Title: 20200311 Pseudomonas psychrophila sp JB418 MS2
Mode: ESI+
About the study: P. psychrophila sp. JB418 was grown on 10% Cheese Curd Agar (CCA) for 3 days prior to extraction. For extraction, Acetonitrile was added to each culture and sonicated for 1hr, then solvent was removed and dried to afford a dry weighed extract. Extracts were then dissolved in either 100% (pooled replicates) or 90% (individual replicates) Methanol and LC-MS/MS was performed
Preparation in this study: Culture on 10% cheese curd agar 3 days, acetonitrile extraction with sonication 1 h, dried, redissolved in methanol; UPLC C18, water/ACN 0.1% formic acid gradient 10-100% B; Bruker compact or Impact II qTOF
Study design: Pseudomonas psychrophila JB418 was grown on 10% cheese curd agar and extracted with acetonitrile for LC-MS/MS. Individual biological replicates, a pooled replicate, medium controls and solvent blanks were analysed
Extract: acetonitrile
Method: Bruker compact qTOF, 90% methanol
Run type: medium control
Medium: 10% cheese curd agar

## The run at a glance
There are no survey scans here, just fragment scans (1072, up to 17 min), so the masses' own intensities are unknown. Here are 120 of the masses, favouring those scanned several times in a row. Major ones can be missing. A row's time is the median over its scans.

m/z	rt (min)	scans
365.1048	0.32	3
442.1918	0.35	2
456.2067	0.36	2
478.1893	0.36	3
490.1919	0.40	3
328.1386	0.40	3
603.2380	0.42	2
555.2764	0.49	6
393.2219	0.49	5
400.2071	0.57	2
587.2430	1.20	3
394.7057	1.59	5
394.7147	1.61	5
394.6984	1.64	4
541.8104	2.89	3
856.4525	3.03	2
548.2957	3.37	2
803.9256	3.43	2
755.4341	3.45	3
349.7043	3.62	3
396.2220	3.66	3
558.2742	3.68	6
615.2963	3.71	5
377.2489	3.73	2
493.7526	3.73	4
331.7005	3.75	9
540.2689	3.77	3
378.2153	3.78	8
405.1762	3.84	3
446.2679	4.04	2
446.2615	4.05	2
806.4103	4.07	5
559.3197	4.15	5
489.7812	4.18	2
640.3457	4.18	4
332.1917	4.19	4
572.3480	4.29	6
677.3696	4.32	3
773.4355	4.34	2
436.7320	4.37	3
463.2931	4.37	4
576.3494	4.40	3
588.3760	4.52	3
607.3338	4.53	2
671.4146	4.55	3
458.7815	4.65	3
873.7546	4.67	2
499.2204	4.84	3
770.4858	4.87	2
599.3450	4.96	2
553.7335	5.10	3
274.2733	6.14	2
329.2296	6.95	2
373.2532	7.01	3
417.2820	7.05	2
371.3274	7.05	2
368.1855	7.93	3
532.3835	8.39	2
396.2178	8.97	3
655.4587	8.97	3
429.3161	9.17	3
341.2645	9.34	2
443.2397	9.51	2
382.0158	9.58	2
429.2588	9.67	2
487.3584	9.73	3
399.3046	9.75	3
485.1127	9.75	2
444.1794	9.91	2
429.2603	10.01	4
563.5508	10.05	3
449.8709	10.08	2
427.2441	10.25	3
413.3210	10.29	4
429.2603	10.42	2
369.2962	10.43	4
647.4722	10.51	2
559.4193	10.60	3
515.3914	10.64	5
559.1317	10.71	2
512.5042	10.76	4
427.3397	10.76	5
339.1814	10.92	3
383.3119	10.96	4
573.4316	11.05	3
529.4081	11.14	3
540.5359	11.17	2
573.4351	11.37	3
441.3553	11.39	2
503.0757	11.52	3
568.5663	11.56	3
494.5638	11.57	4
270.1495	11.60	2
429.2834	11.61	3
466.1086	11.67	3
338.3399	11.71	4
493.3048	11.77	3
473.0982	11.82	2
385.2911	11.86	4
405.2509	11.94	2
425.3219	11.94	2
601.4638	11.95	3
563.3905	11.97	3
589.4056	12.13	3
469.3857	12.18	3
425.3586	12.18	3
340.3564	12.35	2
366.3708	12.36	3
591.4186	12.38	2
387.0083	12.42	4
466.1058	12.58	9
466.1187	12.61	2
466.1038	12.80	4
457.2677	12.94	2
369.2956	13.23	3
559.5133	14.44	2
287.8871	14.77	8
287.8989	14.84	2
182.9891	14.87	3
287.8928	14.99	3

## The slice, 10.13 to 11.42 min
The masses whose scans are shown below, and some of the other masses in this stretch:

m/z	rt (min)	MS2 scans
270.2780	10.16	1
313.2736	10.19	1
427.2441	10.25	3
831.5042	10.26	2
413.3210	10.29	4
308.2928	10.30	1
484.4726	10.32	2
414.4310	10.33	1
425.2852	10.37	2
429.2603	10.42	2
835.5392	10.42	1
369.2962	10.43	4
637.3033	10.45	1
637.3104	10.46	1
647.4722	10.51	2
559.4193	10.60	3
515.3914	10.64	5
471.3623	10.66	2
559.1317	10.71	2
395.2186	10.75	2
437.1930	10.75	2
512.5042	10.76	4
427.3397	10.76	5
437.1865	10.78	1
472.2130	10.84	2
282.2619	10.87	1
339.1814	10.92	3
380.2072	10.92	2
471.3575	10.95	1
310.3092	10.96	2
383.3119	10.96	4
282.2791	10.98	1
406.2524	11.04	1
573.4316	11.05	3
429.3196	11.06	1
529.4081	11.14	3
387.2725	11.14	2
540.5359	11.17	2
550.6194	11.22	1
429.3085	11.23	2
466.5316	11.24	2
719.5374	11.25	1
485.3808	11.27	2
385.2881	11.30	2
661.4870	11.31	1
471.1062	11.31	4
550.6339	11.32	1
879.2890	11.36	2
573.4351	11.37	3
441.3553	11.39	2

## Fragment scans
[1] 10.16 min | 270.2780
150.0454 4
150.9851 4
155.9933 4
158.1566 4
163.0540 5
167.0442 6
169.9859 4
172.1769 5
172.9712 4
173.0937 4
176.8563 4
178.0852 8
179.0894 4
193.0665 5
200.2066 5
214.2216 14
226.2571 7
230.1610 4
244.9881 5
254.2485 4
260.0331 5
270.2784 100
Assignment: Tentative composition C17H36NO+. This scan alone may not settle the call.

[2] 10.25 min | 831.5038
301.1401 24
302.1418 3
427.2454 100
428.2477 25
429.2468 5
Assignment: The ion is C48H72NaO10+. This scan alone may not settle the call.
Peak formulas, by exact mass:
  301.1401 = C16H22NaO4+

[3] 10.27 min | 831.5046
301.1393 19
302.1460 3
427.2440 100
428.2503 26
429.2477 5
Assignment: Tentative composition C48H72NaO10+. This scan alone may not settle the call.
Peak formulas, by exact mass:
  301.1393 = C16H22NaO4+

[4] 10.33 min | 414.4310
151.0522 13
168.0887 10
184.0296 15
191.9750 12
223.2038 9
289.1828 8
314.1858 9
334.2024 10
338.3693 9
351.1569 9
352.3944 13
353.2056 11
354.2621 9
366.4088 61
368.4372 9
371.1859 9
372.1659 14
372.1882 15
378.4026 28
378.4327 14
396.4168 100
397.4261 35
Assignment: Tentative composition C26H56NO2+.

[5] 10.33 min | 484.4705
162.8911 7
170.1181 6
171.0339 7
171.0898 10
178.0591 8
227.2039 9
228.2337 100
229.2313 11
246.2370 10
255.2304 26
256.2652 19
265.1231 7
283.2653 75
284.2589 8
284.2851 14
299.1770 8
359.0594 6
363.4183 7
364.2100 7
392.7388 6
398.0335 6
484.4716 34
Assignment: Tentative composition C30H62NO3+. This scan alone may not settle the call.

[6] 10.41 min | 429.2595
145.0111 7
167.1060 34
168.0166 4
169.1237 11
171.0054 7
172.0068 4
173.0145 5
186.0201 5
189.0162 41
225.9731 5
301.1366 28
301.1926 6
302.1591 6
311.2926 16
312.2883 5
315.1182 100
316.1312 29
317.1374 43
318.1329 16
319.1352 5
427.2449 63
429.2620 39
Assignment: Tentative composition C24H38NaO5+. This scan alone may not settle the call.
Peak formulas, by exact mass:
  145.0111 = C3H6NaO5+
  167.1060 = C10H15O2+
  189.0162 = C8H6NaO4+
  315.1182 = C16H20NaO5+
  317.1374 = C16H22NaO5+
  429.2620 = precursor

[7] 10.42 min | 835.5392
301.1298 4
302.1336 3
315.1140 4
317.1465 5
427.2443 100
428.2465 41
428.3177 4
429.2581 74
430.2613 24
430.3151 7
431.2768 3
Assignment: The ion is C48H76NaO10+. Likely class: Steroids and steroid derivatives.
Ranked candidates for C24H38O5 [2M+Na]+:
  7-Ketodeoxycholic acid, CC(CCC(=O)O)C1CCC2C3C(=O)CC4CC(O)CCC4(C)C3CC(O)C12C 0.21
  3alpha,6beta,7beta-Trihydroxy-5beta-chol-22-en-24-oic Acid, CC(C=CC(=O)O)C1CCC2C3C(O)C(O)C4CC(O)CCC4(C)C3CCC12C 0.08
  2beta,3beta-Dihydroxy-6-oxo-5alpha-cholan-24-oic Acid, CC(CCC(=O)O)C1CCC2C3CC(=O)C4CC(O)C(O)CC4(C)C3CCC12C 0.03
  other 0.68

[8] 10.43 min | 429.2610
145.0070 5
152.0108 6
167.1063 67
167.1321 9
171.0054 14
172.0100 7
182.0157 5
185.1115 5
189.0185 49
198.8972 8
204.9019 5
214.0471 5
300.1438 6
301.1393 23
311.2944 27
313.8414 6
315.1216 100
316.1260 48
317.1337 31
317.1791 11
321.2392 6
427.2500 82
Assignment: Tentative composition C24H38NaO5+.
Peak formulas, by exact mass:
  167.1063 = C10H15O2+
  301.1393 = C16H22NaO4+
  315.1216 = C16H20NaO5+
  317.1337 = C16H22NaO5+
  321.2392 = C18H34NaO3+

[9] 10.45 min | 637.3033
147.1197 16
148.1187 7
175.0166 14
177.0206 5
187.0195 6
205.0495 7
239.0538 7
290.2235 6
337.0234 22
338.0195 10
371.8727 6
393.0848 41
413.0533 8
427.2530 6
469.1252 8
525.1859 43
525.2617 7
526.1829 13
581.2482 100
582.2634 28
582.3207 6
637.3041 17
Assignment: Tentative composition C23H46N6NaO13+.
Peak formulas, by exact mass:
  290.2235 = C17H28N3O+
  413.0533 = C7H14N6NaO13+
  582.2634 = C22H40N5O13+
  637.3041 = precursor

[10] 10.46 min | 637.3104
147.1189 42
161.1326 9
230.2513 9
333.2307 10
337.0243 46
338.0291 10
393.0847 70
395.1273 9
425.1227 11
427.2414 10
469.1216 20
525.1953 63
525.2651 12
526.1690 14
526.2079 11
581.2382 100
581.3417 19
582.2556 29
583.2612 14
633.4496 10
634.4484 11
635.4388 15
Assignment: Low-mass fragments fit 161.1326 C12H17+.

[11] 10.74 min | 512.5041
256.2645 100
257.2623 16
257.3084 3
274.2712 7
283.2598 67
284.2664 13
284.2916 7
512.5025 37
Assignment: The ion is C32H66NO3+. This scan alone may not settle the call.
Peak formulas, by exact mass:
  256.2645 = C16H34NO+
  512.5025 = precursor

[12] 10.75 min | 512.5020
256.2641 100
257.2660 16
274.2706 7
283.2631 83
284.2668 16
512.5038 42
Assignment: The ion is C32H66NO3+. Likely class: Fatty Acyls.
Peak formulas, by exact mass:
  256.2641 = C16H34NO+
  283.2631 = C18H35O2+
  512.5038 = precursor

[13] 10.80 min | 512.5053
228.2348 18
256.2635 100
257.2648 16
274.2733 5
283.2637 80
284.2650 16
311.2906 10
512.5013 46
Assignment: The ion is C32H66NO3+. This scan alone may not settle the call.
Peak formulas, by exact mass:
  256.2635 = C16H34NO+
  274.2733 = C16H36NO2+
  283.2637 = C18H35O2+
  512.5013 = precursor

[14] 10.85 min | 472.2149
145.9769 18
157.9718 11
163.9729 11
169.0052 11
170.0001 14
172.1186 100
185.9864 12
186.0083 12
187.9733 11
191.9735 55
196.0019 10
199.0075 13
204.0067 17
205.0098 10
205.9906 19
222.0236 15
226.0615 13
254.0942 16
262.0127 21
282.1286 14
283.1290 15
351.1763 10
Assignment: Low-mass fragments fit 172.1186 C6H14N5O+.

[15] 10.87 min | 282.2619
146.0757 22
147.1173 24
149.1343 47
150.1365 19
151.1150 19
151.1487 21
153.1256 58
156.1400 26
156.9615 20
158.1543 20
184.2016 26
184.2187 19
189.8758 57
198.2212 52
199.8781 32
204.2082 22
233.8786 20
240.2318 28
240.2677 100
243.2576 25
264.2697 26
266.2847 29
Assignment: Unassigned.

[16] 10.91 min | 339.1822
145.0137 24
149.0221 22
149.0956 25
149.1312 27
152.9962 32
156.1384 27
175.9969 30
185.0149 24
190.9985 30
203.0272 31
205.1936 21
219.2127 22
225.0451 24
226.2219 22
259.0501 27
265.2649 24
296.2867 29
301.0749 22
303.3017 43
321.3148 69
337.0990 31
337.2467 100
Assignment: Low-mass fragments fit 145.0137 C5H5O5+.

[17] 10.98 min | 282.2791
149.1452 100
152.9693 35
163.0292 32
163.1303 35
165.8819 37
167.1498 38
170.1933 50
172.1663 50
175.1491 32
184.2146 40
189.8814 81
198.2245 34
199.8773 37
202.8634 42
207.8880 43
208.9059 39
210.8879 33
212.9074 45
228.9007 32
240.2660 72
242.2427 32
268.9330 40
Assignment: Tentative composition C18H36NO+. Much of the strong signal is not assigned to this ion.

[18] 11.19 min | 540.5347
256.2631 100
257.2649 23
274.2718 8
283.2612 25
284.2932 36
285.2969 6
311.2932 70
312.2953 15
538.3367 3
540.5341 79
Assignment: The ion is C34H70NO3+.
Peak formulas, by exact mass:
  256.2631 = C16H34NO+
  283.2612 = C18H35O2+
  284.2932 = C18H38NO+
  311.2932 = C20H39O2+
  540.5341 = precursor

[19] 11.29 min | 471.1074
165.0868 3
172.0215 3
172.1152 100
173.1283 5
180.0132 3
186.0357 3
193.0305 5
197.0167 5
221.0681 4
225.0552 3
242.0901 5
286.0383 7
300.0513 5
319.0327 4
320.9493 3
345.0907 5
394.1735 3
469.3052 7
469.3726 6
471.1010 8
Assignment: Candidate ion formulas, none certain: C19H23N2O10S+, score 0.17.

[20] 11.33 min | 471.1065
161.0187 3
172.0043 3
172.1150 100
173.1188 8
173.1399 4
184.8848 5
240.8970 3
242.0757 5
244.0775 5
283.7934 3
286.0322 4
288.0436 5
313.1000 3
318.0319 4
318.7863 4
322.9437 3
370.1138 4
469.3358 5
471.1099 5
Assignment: Candidate ion formulas, none certain: C19H23N2O10S+, score 0.21.

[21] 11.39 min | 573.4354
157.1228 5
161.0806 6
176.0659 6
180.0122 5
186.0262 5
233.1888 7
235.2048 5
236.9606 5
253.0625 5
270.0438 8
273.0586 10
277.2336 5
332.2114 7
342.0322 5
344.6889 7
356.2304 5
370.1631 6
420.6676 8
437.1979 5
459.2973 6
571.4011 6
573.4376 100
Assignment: Tentative composition C32H61O8+.

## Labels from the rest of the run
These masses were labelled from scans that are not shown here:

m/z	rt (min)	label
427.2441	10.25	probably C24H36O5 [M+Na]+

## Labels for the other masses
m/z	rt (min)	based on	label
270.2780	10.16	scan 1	tentatively C17H36NO+
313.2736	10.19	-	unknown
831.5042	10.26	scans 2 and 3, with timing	probably [2M+Na]+ of the molecule that gives 427.2441 (C24H36O5)
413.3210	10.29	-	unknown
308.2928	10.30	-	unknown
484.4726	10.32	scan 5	tentatively C30H62NO3+
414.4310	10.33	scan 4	tentatively C26H56NO2+
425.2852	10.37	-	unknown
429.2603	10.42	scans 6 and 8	tentatively C24H38NaO5+
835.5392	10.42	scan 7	C48H76NaO10+
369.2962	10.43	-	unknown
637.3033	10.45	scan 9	tentatively C23H46N6NaO13+
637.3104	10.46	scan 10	unknown
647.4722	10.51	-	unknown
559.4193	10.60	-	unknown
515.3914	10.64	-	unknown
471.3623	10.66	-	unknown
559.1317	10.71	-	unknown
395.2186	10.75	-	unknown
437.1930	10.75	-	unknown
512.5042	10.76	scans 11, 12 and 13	probably C32H66NO3+
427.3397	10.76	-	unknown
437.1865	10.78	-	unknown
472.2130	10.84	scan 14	unknown
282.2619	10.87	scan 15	unknown
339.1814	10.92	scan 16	unknown
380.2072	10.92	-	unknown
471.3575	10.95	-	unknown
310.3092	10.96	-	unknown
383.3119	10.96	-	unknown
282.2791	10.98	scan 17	tentatively C18H36NO+ (the spectrum may be mixed)
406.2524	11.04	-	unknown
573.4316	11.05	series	probably an ethoxylated polymer, in a series with steps of C2H4O
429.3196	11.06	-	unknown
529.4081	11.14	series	probably an ethoxylated polymer, in a series with steps of C2H4O
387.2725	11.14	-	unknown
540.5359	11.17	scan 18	C34H70NO3+
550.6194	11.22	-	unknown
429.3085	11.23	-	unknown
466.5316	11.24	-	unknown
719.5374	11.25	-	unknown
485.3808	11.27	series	probably an ethoxylated polymer, in a series with steps of C2H4O
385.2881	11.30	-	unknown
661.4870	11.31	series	probably an ethoxylated polymer, in a series with steps of C2H4O
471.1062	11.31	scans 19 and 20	unknown
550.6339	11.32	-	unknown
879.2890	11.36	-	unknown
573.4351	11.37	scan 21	tentatively C32H61O8+, in a PEG-type series, so probably a contaminant
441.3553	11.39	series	probably an ethoxylated polymer, in a series with steps of C2H4O

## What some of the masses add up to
- At 10.25 min, 2 masses probably come from one molecule, C24H36O5: 427.2441 [M+Na]+ and 831.5042 [2M+Na]+.